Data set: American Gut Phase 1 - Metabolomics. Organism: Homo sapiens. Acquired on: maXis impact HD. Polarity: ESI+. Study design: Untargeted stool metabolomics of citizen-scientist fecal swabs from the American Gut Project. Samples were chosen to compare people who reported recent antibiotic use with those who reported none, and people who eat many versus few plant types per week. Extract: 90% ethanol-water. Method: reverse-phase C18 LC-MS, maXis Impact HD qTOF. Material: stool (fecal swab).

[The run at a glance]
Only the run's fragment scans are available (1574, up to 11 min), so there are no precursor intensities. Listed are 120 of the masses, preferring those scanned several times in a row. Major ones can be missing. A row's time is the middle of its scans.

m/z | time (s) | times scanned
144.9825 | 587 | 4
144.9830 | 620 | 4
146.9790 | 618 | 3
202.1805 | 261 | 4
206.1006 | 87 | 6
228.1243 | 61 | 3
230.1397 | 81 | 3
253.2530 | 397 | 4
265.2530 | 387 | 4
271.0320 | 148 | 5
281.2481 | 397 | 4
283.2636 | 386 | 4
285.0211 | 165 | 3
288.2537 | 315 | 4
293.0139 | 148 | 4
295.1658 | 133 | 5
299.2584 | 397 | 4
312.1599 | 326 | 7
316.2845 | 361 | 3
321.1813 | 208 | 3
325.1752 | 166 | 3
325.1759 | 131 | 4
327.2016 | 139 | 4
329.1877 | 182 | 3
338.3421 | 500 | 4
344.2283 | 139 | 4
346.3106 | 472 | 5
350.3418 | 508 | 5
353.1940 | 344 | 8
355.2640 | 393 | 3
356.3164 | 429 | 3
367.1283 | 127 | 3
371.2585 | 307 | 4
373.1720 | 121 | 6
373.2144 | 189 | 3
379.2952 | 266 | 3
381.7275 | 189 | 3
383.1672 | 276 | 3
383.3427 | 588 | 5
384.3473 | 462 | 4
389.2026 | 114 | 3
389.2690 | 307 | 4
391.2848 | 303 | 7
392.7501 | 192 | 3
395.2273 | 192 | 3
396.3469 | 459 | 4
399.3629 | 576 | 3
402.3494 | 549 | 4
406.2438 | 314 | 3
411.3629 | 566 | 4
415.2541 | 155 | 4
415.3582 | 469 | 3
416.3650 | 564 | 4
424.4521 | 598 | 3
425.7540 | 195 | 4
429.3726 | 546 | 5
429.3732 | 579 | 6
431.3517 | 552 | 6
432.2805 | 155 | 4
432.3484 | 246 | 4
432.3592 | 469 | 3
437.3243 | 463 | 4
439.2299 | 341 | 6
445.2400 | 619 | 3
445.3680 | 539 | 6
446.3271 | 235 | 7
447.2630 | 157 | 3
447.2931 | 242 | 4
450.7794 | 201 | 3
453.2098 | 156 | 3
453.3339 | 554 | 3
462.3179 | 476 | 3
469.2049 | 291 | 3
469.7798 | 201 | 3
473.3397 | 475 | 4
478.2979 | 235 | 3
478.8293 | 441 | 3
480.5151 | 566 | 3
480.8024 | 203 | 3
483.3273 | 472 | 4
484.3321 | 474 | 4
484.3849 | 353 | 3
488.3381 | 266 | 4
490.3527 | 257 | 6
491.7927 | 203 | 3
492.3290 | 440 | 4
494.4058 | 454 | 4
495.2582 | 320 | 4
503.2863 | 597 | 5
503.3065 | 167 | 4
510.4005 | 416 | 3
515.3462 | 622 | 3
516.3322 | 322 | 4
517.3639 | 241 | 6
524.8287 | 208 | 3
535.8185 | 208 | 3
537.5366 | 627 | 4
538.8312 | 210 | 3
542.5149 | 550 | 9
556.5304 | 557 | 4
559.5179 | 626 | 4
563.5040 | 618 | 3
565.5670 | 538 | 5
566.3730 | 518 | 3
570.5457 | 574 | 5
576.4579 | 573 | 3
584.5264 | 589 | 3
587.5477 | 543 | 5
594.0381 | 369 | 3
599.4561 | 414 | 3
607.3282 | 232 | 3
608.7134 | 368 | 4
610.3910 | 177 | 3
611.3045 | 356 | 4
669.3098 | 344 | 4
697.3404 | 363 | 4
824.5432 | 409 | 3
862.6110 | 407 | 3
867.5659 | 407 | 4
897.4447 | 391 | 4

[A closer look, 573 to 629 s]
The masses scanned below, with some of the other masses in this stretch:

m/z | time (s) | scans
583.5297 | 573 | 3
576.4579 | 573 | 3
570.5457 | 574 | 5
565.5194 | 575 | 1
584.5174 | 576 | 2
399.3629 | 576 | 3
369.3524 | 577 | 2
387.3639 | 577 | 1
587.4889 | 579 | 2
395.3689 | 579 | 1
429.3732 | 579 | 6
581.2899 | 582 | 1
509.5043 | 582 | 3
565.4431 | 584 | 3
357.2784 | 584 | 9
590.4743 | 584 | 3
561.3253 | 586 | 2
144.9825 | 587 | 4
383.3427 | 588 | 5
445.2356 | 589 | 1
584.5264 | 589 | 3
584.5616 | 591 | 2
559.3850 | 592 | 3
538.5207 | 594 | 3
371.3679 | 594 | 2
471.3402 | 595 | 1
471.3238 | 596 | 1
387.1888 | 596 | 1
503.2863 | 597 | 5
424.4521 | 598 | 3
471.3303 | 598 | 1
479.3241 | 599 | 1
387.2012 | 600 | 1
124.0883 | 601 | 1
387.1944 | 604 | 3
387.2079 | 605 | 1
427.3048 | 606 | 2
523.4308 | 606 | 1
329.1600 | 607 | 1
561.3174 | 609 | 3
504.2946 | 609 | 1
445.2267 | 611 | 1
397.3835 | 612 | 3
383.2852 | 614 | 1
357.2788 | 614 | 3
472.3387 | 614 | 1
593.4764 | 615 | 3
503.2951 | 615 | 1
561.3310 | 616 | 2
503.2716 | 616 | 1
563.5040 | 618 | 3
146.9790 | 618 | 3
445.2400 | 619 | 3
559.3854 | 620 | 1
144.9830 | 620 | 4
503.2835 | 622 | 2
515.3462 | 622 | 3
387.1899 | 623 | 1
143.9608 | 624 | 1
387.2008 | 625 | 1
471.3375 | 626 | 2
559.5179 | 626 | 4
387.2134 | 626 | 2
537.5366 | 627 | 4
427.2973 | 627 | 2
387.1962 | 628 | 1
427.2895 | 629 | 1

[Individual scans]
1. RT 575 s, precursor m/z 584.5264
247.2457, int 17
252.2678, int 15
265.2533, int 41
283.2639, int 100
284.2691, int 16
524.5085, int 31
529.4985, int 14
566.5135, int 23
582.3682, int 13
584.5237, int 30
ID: Ion formula probably C35H70NO5+. This scan alone may not settle the call. (p = 0.90).
Peak formulas, by exact mass:
252.2678 = C17H34N+
265.2533 = C18H33O+
283.2639 = C18H35O2+
566.5135 = C35H68NO4+ (loss of H2O)
584.5237 = precursor

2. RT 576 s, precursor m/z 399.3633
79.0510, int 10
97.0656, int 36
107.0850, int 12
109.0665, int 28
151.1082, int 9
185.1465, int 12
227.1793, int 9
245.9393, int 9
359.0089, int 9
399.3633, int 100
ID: Likely formula C28H46O ([M+H]+, ion C28H47O+).

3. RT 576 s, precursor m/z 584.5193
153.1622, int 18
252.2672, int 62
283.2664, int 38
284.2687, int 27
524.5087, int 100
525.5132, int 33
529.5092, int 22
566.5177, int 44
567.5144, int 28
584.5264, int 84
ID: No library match. No formula scored well.

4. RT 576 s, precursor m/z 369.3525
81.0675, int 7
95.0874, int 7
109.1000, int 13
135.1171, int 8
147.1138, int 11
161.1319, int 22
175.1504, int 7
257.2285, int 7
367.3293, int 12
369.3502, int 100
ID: The ion is C27H45+. Possibly formed in the source.

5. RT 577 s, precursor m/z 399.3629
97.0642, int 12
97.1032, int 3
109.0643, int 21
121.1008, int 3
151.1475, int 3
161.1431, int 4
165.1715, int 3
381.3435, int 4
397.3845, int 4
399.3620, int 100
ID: Likely formula C28H46O ([M+H]+, ion C28H47O+). (p = 0.80). Likely class: Steroids and steroid derivatives.
Chance of each structure for C28H46O [M+H]+:
CCC(C)CCCC(C)C1CCC2C3CCC4=CC(=O)CCC4(C)C3CCC12C 0.29
campest-4-en-3-one, CC(C)C(C)CCC(C)C1CCC2C3CCC4=CC(=O)CCC4(C)C3CCC12C 0.13
CC(C)CCCC(C)C1CCC2C3C(C)CC4=CC(=O)CCC4(C)C3CCC12C 0.05
something else 0.53
Peak formulas, by exact mass:
97.0642 = C6H9O+
109.0643 = C7H9O+
121.1008 = C9H13+
151.1475 = C11H19+
399.3620 = precursor

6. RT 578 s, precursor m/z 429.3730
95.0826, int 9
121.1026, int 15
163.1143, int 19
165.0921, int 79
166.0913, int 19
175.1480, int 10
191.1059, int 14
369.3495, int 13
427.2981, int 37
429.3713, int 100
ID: The ion is C29H49O2+.

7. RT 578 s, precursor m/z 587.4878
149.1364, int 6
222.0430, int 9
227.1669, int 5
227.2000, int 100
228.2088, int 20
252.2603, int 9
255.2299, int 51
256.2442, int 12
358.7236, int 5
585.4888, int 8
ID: Ion formula probably C34H67O7+. (p = 0.60).
Peak formulas, by exact mass:
227.2000 = C14H27O2+

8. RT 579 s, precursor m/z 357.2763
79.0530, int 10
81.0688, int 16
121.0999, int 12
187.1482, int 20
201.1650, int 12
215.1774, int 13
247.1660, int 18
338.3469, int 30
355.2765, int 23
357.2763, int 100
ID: Ion formula probably C24H37O2+. This scan alone may not settle the call.

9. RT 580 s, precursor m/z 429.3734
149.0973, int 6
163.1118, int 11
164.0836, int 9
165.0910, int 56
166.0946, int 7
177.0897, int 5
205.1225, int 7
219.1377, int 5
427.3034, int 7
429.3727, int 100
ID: Likely formula C29H48O2 ([M+H]+, ion C29H49O2+). (p = 0.71). Likely class: Prenol lipids.
Peak formulas, by exact mass:
163.1118 = C11H15O+
164.0836 = C10H12O2+•
165.0910 = C10H13O2+
205.1225 = C13H17O2+
219.1377 = C14H19O2+
429.3727 = precursor

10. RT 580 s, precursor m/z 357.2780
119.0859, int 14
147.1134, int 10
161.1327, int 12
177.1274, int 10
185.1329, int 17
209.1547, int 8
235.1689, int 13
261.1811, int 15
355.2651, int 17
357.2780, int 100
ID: Ion formula probably C24H37O2+.

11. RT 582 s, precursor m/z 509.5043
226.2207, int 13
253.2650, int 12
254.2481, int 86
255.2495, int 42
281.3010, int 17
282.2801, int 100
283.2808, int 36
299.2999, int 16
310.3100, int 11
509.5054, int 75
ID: Ion formula probably C32H65N2O2+. This scan alone may not settle the call. (p = 0.77).
Chance of each structure for C32H64N2O2 [M+H]+:
N-[2-(tetradecanoylamino)ethyl]hexadecanamide, CCCCCCCCCCCCCCCC(=O)NCCNC(=O)CCCCCCCCCCCCC 0.11
N-[4-(tetradecanoylamino)butyl]tetradecanamide, CCCCCCCCCCCCCC(=O)NCCCCNC(=O)CCCCCCCCCCCCC 0.03
something else 0.86
Peak formulas, by exact mass:
253.2650 = C16H33N2+
254.2481 = C16H32NO+
282.2801 = C18H36NO+
310.3100 = C20H40NO+
509.5054 = precursor

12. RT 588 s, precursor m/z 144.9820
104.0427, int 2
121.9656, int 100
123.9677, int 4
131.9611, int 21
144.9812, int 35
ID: Likely inorganic or metal-containing ion. (p = 0.80)

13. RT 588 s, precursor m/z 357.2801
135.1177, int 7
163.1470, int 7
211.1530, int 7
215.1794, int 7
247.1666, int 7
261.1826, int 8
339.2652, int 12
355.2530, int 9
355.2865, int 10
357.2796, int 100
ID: The ion is C24H37O2+. This scan alone may not settle the call.

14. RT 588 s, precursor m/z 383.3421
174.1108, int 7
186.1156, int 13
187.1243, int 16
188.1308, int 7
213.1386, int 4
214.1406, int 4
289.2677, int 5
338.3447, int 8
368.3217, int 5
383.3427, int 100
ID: Ion formula probably C26H43N2+. This scan alone may not settle the call.

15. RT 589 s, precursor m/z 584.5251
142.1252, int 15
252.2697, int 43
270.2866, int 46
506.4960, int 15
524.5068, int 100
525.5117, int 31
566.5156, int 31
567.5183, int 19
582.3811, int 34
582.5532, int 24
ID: Ion formula probably C35H70NO5+.

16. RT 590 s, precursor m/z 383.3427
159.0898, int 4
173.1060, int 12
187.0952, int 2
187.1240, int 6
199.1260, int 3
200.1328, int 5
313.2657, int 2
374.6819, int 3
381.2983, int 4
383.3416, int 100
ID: Ion formula probably C26H43N2+. This scan alone may not settle the call.

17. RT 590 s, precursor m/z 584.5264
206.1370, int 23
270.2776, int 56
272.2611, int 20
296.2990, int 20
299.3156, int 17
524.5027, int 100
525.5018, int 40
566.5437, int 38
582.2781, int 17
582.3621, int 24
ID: The ion is C35H70NO5+. This scan alone may not settle the call.

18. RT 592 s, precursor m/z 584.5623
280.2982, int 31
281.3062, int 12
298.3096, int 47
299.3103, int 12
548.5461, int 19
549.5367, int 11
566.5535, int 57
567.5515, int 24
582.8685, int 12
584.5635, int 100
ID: Likely formula C36H73NO4 ([M+H]+, ion C36H74NO4+). This scan alone may not settle the call. (p = 0.77).
Peak formulas, by exact mass:
280.2982 = C19H38N+
298.3096 = C19H40NO+
566.5535 = C36H72NO3+ (loss of H2O)
584.5635 = precursor

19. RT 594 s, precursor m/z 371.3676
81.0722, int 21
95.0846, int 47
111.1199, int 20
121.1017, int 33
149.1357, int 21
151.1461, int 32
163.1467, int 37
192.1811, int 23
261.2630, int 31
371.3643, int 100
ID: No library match. No formula scored well. Fragments with one fitting formula: 121.1017 C9H13+.

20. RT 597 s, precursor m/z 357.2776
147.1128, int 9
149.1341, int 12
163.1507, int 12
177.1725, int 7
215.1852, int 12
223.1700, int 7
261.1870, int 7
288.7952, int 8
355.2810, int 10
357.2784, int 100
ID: The ion is C24H37O2+. This scan alone may not settle the call.

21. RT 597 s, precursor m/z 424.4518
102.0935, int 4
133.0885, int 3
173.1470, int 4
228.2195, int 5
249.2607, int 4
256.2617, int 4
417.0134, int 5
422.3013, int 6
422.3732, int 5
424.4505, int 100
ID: The ion is C28H58NO+. This scan alone may not settle the call.

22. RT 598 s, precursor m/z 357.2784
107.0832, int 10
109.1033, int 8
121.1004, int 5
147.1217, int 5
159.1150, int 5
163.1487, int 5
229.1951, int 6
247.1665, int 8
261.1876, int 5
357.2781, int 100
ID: The ion is C24H37O2+.

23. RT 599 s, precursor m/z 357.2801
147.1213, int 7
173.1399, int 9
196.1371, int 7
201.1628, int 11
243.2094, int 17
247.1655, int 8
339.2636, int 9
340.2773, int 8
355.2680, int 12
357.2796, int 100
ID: Ion formula probably C24H37O2+. This scan alone may not settle the call.

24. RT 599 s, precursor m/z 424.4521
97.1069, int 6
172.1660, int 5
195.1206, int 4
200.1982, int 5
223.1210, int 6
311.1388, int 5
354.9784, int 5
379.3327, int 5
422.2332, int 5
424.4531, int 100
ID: Ion formula probably C28H58NO+. This scan alone may not settle the call.

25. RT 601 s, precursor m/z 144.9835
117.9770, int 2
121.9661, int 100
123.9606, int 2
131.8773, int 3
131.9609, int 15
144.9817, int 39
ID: Ion formula probably C5H2N2NaS+. This scan alone may not settle the call. Some main peaks are unassigned, so the spectrum may be mixed.

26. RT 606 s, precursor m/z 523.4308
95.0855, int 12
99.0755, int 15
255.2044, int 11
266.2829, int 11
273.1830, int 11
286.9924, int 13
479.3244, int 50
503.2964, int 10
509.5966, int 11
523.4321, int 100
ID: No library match. No formula scored well. Fragments with one fitting formula: 95.0855 C7H11+.

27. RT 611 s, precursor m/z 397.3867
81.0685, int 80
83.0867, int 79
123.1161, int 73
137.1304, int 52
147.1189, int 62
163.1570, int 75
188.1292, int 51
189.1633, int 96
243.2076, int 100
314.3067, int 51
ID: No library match. No formula scored well. Fragments with one fitting formula: 123.1161 C9H15+.

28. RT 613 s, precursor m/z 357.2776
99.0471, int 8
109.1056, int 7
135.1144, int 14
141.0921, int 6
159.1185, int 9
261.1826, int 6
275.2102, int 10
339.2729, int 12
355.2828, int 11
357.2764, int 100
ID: Ion formula probably C24H37O2+.

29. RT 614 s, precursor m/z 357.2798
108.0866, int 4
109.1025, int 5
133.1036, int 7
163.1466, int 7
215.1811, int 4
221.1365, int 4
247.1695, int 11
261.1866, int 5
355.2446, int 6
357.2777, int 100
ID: The ion is C24H37O2+. This scan alone may not settle the call.

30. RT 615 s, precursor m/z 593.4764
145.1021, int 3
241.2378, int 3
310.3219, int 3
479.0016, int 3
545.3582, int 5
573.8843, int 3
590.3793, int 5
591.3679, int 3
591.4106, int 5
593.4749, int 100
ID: Ion formula probably C36H65O6+. This scan alone may not settle the call.

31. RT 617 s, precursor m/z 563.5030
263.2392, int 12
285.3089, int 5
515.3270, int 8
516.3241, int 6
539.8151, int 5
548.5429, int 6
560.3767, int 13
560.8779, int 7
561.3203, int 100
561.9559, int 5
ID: The ion is C36H67O4+. This scan alone may not settle the call. Some main peaks are unassigned, so the spectrum may be mixed.

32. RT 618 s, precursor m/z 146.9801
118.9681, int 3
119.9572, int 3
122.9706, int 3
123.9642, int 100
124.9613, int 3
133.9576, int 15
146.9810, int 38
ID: Likely inorganic or metal-containing ion. (p = 0.80)

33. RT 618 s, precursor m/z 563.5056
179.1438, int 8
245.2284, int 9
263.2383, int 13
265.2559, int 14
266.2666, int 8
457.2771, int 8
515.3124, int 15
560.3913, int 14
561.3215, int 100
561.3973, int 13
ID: The ion is C36H67O4+. This scan alone may not settle the call. Some main peaks are unassigned, so the spectrum may be mixed.

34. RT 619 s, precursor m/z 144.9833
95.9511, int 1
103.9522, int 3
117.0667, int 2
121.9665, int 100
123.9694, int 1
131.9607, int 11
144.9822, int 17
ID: Likely inorganic or metal-containing ion. (p = 0.80)

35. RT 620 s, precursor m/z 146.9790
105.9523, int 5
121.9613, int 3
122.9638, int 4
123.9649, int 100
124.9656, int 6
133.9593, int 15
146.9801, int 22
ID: Likely inorganic or metal-containing ion. (p = 0.80)

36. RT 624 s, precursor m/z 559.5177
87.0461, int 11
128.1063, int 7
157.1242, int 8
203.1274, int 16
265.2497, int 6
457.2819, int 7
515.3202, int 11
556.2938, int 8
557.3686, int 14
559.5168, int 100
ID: Ion formula probably C34H68N2NaO2+. Another ion of the same compound would help confirm this.

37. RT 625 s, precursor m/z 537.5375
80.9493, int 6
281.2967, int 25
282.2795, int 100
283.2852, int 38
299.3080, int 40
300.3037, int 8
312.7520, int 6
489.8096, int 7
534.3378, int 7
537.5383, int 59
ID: Tentatively N-[2-(hexadecanoylamino)ethyl]hexadecanamide, CCCCCCCCCCCCCCCC(=O)NCCNC(=O)CCCCCCCCCCCCCCC or a related isomer (C34H68N2O2, [M+H]+). (p = 0.63). Likely class: Fatty Acyls. This scan alone may not settle the call.
Peak formulas, by exact mass:
281.2967 = C18H37N2+
282.2795 = C18H36NO+
537.5383 = precursor

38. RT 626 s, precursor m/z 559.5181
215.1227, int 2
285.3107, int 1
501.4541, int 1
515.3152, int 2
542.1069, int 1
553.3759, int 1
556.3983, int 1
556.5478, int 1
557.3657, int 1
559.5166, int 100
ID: Appears at about the same time as scan 37, and together they fit one molecule, C34H68N2O2, as [M+H]+ there and [M+Na]+ here. The ion is then C34H68N2NaO2+.

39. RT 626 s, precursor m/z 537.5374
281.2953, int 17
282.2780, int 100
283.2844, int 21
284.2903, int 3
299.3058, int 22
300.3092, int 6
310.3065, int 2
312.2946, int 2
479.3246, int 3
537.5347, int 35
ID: Tentatively N-[2-(hexadecanoylamino)ethyl]hexadecanamide, CCCCCCCCCCCCCCCC(=O)NCCNC(=O)CCCCCCCCCCCCCCC or a related isomer (C34H68N2O2, [M+H]+). (p = 0.63). Likely class: Fatty Acyls. This scan alone may not settle the call.
Peak formulas, by exact mass:
281.2953 = C18H37N2+
282.2780 = C18H36NO+
299.3058 = C18H39N2O+
537.5347 = precursor

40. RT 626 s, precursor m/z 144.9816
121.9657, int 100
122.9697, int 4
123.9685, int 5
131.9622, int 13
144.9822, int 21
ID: Likely inorganic or metal-containing ion. (p = 0.80)

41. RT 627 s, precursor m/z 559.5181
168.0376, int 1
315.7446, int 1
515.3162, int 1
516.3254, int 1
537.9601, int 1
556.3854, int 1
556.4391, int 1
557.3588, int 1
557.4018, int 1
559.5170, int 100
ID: Elutes with scan 37, and together they fit one molecule, C34H68N2O2, as [M+H]+ there and [M+Na]+ here. That would make the ion C34H68N2NaO2+.

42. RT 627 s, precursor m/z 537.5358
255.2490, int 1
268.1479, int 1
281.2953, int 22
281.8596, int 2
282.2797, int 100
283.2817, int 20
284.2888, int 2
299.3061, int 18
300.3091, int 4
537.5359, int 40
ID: Tentatively N-[2-(hexadecanoylamino)ethyl]hexadecanamide, CCCCCCCCCCCCCCCC(=O)NCCNC(=O)CCCCCCCCCCCCCCC or a related isomer (C34H68N2O2, [M+H]+). (p = 0.68). Likely class: Fatty Acyls.
Peak formulas, by exact mass:
281.2953 = C18H37N2+
282.2797 = C18H36NO+
299.3061 = C18H39N2O+
537.5359 = precursor

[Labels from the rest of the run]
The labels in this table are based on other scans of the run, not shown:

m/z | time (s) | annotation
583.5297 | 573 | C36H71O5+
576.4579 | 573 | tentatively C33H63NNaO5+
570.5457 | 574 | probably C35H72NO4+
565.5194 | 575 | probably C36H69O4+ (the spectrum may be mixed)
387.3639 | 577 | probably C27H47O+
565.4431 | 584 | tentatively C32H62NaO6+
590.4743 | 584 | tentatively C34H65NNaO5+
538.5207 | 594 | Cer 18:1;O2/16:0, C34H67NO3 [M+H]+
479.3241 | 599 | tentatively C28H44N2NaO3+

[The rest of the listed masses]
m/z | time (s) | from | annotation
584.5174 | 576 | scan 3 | not assigned
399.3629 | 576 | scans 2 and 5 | probably C28H46O [M+H]+
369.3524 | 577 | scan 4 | probably C27H45+
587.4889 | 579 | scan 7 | tentatively C34H67O7+
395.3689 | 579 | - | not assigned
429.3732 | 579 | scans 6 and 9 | probably C29H48O2 [M+H]+
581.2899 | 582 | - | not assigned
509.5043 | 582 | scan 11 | tentatively C32H65N2O2+
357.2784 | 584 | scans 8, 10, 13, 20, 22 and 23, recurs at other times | tentatively C24H37O2+ (perhaps background, or a peak's tail)
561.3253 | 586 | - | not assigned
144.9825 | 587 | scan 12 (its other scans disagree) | probably an inorganic or metal-containing ion
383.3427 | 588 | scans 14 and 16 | tentatively C26H43N2+
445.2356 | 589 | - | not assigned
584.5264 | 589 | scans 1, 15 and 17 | tentatively C35H70NO5+
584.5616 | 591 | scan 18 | probably C36H73NO4 [M+H]+
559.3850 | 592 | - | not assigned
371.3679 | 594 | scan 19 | not assigned
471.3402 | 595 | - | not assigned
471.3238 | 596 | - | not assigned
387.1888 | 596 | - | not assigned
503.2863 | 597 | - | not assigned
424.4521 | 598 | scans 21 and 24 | probably C28H58NO+
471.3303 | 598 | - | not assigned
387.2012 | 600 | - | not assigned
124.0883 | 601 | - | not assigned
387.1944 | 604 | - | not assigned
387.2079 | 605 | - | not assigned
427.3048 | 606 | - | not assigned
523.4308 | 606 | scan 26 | not assigned
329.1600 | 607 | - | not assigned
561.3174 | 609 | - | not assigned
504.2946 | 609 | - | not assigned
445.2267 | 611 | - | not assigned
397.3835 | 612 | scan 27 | not assigned
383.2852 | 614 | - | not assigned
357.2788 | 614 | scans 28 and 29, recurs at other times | tentatively C24H37O2+ (perhaps background, or a peak's tail)
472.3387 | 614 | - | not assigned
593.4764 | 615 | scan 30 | tentatively C36H65O6+
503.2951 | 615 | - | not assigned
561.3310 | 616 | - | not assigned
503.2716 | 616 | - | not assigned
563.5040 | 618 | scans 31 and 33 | probably C36H67O4+ (the spectrum may be mixed)
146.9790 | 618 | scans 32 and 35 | probably an inorganic or metal-containing ion
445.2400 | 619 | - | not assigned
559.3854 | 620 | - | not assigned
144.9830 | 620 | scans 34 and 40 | probably an inorganic or metal-containing ion
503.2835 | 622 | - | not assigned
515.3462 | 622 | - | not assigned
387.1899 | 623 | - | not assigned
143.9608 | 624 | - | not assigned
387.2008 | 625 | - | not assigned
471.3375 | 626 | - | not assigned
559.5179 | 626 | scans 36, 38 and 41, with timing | probably [M+Na]+ of the molecule that gives 537.5366 (tentatively N-[2-(hexadecanoylamino)ethyl]hexadecanamide or an isomer), usually a lab contaminant
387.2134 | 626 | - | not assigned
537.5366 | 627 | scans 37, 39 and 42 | tentatively N-[2-(hexadecanoylamino)ethyl]hexadecanamide or an isomer, C34H68N2O2 [M+H]+, usually a lab contaminant
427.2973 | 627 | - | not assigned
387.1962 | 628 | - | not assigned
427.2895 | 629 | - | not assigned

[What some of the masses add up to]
- At 627 s, 2 masses probably come from one molecule, tentatively N-[2-(hexadecanoylamino)ethyl]hexadecanamide or an isomer (C34H68N2O2), usually a lab contaminant: 537.5366 [M+H]+ and 559.5179 [M+Na]+.